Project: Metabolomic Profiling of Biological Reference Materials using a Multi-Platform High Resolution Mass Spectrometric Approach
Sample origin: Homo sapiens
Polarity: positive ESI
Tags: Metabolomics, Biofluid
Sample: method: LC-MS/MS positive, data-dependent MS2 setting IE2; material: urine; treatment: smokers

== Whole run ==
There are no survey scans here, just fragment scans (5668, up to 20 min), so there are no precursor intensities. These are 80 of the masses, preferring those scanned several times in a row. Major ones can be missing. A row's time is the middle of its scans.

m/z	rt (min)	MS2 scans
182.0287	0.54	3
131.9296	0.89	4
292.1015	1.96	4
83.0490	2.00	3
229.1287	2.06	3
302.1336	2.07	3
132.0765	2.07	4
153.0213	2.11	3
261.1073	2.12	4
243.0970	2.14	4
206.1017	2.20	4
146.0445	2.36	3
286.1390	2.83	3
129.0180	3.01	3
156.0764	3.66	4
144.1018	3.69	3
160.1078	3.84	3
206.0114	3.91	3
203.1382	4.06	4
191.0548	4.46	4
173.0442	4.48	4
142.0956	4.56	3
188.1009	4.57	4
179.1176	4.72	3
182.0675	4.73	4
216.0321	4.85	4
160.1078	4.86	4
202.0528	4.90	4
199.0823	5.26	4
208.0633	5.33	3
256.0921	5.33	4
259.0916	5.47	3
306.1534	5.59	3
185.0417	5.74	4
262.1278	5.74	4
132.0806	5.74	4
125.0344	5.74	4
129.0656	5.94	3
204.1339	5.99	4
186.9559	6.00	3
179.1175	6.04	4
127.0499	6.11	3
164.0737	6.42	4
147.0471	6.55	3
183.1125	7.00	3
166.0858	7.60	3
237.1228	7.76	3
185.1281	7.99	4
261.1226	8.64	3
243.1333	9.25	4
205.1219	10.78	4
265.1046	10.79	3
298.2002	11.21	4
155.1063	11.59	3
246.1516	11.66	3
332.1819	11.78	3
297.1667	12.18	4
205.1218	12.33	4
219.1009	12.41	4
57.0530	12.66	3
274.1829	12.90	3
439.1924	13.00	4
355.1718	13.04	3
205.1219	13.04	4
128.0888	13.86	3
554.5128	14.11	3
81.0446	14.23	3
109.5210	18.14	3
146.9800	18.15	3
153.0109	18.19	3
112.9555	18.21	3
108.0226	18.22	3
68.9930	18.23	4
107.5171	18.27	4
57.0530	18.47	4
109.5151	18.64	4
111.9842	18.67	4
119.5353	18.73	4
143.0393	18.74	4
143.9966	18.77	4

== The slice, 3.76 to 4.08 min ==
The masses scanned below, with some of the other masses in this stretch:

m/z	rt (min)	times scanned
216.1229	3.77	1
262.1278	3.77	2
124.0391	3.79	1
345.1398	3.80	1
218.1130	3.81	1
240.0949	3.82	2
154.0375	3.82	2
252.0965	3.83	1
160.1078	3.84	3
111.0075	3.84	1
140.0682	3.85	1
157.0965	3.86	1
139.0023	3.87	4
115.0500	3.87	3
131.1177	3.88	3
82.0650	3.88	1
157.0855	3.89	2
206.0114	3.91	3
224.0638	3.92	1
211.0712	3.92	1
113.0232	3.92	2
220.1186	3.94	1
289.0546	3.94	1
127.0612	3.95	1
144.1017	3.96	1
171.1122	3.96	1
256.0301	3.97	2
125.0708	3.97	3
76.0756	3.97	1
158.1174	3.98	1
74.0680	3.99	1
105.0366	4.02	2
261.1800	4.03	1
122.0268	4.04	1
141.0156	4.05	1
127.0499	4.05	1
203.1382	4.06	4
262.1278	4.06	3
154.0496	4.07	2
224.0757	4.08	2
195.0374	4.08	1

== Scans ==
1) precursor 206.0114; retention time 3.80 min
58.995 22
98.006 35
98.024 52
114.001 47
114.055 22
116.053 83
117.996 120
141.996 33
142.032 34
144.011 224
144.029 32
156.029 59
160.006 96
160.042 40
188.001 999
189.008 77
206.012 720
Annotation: Ion C6H8NO5S+, likely [M+H]+ of C6H7NO5S; structure open. (p = 0.86).
Possible structures for C6H7NO5S [M+H]+ (probability):
  0.20 O=C(O)C1=NC(C(=O)O)CS(=O)C1 (in silico)
  0.80 something else
Peak formulas, by exact mass:
  206.012 C6H8NO5S+ (precursor)
  188.001 C6H6NO4S+ loss of H2O
  160.006 C5H6NO3S+ loss of CH2O2
  156.029 C6H6NO4+ loss of H2OS
  144.011 C5H6NO2S+ loss of CH2O3
  117.996 C3H4NO2S+ loss of C3H4O3
  114.001 C4H4NOS+ loss of C2H4O4
  98.024 C4H4NO2+ loss of C2H4O3S

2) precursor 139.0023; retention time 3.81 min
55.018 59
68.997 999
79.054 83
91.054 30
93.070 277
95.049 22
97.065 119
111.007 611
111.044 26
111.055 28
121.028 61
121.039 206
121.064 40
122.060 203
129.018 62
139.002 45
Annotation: Composition C6H3O4+; not identified further. This scan alone may not settle the call. (p = 0.98).
Possible structures for C6H4O5 [M+H-H2O]+ (probability):
  0.05 2-hydroxy-6-oxopyran-4-carboxylic acid, O=C(O)c1cc(O)oc(=O)c1
  0.05 4-hydroxy-6-oxopyran-3-carboxylic acid, O=C(O)c1coc(=O)cc1O
  0.04 4-hydroxy-6-oxopyran-2-carboxylic acid, O=C(O)c1cc(O)cc(=O)o1
  0.86 something else
Peak formulas, by exact mass:
  139.002 C6H3O4+ (precursor)
  111.007 C5H3O3+ loss of CO
  68.997 C3HO2+ loss of C3H2O2
  55.018 C3H3O+ loss of C3O3

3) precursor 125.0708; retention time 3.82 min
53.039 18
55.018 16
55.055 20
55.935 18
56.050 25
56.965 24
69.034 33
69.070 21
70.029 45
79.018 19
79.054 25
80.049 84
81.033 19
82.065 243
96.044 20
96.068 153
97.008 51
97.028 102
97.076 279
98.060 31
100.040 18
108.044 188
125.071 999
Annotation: Ion C6H9N2O+, likely [M+H]+ of C6H8N2O; structure open. (p = 0.86).
Peak formulas, by exact mass:
  125.071 C6H9N2O+ (precursor)
  108.044 C6H6NO+ loss of NH3
  98.060 C5H8NO+ loss of HCN
  97.076 C5H9N2+ loss of CO
  96.044 C5H6NO+ loss of CH3N
  82.065 C5H8N+ loss of HNCO
  81.033 C5H5O+ loss of CH4N2
  80.049 C5H6N+ loss of CH3NO
  79.018 C5H3O+ loss of CH6N2
  70.029 C3H4NO+ loss of C3H5N
  69.070 C5H9+ loss of CN2O
  69.034 C4H5O+ loss of C2H4N2
  56.050 C3H6N+ loss of C3H3NO
  55.055 C4H7+ loss of C2H2N2O
  55.018 C3H3O+ loss of C3H6N2
  53.039 C4H5+ loss of C2H4N2O

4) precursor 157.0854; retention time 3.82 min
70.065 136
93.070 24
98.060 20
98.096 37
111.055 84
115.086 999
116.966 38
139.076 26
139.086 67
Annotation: Small ions: 115.086 C5H11N2O+, 111.055 C5H7N2O+.

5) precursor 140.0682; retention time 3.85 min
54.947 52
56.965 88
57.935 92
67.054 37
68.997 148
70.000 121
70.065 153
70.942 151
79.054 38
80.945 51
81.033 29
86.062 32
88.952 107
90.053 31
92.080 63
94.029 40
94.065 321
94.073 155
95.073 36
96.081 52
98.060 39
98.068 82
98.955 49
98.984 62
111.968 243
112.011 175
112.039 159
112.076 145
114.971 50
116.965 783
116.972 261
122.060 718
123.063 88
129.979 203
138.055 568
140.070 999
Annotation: Ion C7H10NO2+, likely [M+H]+ of C7H9NO2; structure open.

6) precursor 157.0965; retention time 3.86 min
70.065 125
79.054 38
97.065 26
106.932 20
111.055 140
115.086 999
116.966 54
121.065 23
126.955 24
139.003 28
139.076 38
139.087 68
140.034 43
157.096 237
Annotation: Ion C7H13N2O2+, likely [M+H]+ of C7H12N2O2; structure open. (p = 0.81).
Possible structures for C7H12N2O2 [M+H]+ (probability):
  0.17 CC(=O)NC1CCCNC1=O
  0.83 something else
Peak formulas, by exact mass:
  157.096 C7H13N2O2+ (precursor)
  139.087 C7H11N2O+ loss of H2O
  115.086 C5H11N2O+ loss of C2H2O
  111.055 C5H7N2O+ loss of C2H6O
  70.065 C4H8N+ loss of C3H5NO2

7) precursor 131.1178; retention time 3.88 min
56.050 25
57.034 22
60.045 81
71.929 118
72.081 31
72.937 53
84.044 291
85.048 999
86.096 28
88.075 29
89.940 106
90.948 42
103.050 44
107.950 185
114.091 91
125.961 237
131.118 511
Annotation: Ion formula probably C6H15N2O+. Some main peaks are unassigned, so the spectrum may be mixed.

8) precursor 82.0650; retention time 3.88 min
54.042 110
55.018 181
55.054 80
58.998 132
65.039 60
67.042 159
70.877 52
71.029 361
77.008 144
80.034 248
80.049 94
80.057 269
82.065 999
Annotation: Precursor loses NH3 to 65.039, HCN to 55.054. Small ions: 80.049 C5H6N+, 65.039 C5H5+, 55.054 C4H7+.

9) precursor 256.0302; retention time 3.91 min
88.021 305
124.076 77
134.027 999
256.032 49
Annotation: Ion formula probably C7H14NO5S2+. This scan alone may not settle the call. (p = 0.87).
Possible structures for C7H13NO5S2 [M+H]+ (probability):
  0.10 CNC(CSSCC(O)C(=O)O)C(=O)O (in silico)
  0.90 something else
Peak formulas, by exact mass:
  256.032 C7H14NO5S2+ (precursor)
  134.027 C4H8NO2S+ loss of C3H6O3S
  124.076 C7H10NO+
  88.021 C3H6NS+ loss of C4H8O5S

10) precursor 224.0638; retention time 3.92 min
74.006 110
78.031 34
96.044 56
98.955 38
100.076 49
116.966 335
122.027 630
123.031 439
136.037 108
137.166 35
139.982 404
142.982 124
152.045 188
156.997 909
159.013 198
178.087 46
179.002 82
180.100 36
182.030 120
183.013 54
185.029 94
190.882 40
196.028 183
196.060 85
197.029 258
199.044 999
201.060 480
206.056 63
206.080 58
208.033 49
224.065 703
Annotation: Composition C7H11N3NaO4+; not identified further. Another ion of the same compound would help confirm this. Some main peaks are unassigned, so the spectrum may be mixed.

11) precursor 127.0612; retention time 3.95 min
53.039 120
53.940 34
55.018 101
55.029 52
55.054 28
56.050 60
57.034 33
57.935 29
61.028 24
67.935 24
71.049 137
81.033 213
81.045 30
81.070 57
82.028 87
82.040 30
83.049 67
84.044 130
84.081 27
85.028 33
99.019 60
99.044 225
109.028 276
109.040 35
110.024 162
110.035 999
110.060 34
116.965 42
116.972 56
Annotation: Ion C4H7N4O+, likely [M+H]+ of C4H6N4O; structure open.

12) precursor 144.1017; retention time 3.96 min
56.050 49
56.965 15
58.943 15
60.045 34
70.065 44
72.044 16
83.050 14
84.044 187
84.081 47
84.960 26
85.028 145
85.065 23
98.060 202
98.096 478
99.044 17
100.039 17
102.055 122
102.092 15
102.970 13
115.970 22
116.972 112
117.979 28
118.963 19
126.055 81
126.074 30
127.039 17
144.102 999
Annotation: Composition C7H14NO2+; not identified further. (p = 1.00).
Peak formulas, by exact mass:
  144.102 C7H14NO2+ (precursor)
  102.055 C4H8NO2+ loss of C3H6
  98.096 C6H12N+ loss of CH2O2
  98.060 C5H8NO+ loss of C2H6O
  85.065 C5H9O+ loss of C2H5NO
  85.028 C4H5O2+ loss of C3H9N
  84.081 C5H10N+ loss of C2H4O2
  84.044 C4H6NO+ loss of C3H8O
  70.065 C4H8N+ loss of C3H6O2
  60.045 C2H6NO+ loss of C5H8O
  56.050 C3H6N+ loss of C4H8O2

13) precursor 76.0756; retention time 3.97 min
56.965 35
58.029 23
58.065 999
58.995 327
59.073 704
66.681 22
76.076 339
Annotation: [M+H]+ of C3H9NO; best candidate, uncertain: Trimethylamine N-oxide, C[N+](C)(C)[O-]. (p = 0.54). Class: Organonitrogen compounds.
Possible structures for C3H9NO [M+H]+ (probability):
  0.54 Trimethylamine N-oxide, C[N+](C)(C)[O-]
  0.46 something else
Peak formulas, by exact mass:
  76.076 C3H10NO+ (precursor)
  58.065 C3H8N+ loss of H2O

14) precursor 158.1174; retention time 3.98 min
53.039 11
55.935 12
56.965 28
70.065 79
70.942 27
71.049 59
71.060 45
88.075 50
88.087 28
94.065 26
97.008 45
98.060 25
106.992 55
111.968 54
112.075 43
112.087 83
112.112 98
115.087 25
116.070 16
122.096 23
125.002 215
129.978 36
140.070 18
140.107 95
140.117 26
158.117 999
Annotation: Ion C8H16NO2+, likely [M+H]+ of C8H15NO2; structure open.

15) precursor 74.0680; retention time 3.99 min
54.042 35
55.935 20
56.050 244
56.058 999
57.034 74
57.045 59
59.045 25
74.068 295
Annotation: Composition C4H9O+; not identified further. The selected precursor is its M+1 isotope peak.

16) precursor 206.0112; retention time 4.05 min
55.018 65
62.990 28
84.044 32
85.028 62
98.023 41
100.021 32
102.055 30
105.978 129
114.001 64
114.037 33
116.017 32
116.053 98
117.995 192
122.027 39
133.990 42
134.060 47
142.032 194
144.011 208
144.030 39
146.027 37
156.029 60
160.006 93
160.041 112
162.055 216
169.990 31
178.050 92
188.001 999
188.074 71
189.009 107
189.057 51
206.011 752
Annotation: Ion C6H8NO5S+, likely [M+H]+ of C6H7NO5S; structure open. (p = 0.82). Class: Carboxylic acids and derivatives.
Possible structures for C6H7NO5S [M+H]+ (probability):
  0.20 O=C(O)C1=NC(C(=O)O)CS(=O)C1 (in silico)
  0.80 something else
Peak formulas, by exact mass:
  206.011 C6H8NO5S+ (precursor)
  189.009 C6H7NO4S+•
  188.001 C6H6NO4S+ loss of H2O
  160.006 C5H6NO3S+ loss of CH2O2
  156.029 C6H6NO4+ loss of H2OS
  144.011 C5H6NO2S+ loss of CH2O3
  133.990 C3H4NO3S+ loss of C3H4O2
  117.995 C3H4NO2S+ loss of C3H4O3
  114.001 C4H4NOS+ loss of C2H4O4
  98.023 C4H4NO2+ loss of C2H4O3S
  85.028 C4H5O2+ loss of C2H3NO3S
  55.018 C3H3O+ loss of C3H5NO4S

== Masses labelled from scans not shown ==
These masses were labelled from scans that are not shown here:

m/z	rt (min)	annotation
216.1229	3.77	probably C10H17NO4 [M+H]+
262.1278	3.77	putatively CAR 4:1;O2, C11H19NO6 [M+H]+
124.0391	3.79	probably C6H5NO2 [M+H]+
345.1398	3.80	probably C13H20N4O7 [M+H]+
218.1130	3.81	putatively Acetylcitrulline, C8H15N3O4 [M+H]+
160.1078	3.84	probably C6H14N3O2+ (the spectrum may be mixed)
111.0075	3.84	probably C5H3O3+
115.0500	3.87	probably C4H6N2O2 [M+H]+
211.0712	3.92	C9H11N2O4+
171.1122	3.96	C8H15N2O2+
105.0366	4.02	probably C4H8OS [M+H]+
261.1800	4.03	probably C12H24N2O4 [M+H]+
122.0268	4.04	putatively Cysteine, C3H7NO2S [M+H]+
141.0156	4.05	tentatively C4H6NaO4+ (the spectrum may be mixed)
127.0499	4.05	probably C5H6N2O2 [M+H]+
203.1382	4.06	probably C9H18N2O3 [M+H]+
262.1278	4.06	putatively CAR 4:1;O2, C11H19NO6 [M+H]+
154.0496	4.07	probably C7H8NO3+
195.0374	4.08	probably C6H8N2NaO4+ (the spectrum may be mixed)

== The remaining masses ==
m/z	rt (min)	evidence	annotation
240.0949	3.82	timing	probably [M+Na]+ of the molecule that gives 218.1130 (putatively Acetylcitrulline)
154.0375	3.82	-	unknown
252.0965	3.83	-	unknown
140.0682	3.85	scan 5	probably C7H9NO2 [M+H]+
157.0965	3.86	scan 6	probably C7H12N2O2 [M+H]+
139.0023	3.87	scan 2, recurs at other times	probably C6H3O4+ (perhaps background, or a peak's tail)
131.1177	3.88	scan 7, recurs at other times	tentatively C6H15N2O+ (the spectrum may be mixed) (perhaps background, or a peak's tail)
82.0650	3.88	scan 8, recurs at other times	unknown (perhaps background, or a peak's tail)
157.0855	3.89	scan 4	unknown
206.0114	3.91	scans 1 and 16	probably C6H7NO5S [M+H]+
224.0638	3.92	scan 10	probably C7H11N3NaO4+ (the spectrum may be mixed)
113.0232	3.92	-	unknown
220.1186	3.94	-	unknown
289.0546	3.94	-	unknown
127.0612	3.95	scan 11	probably C4H6N4O [M+H]+
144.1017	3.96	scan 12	C7H14NO2+
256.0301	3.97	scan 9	tentatively C7H14NO5S2+
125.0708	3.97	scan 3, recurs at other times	probably C6H8N2O [M+H]+ (perhaps background, or a peak's tail)
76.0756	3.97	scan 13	tentatively Trimethylamine N-oxide, C3H9NO [M+H]+
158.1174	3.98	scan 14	probably C8H15NO2 [M+H]+
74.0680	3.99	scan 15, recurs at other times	perhaps an isotope peak of C4H9O+ (perhaps background, or a peak's tail)
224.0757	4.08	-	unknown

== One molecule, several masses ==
- At 3.81 min, 2 masses probably come from one molecule, putatively Acetylcitrulline (C8H15N3O4): 218.1130 [M+H]+ and 240.0949 [M+Na]+.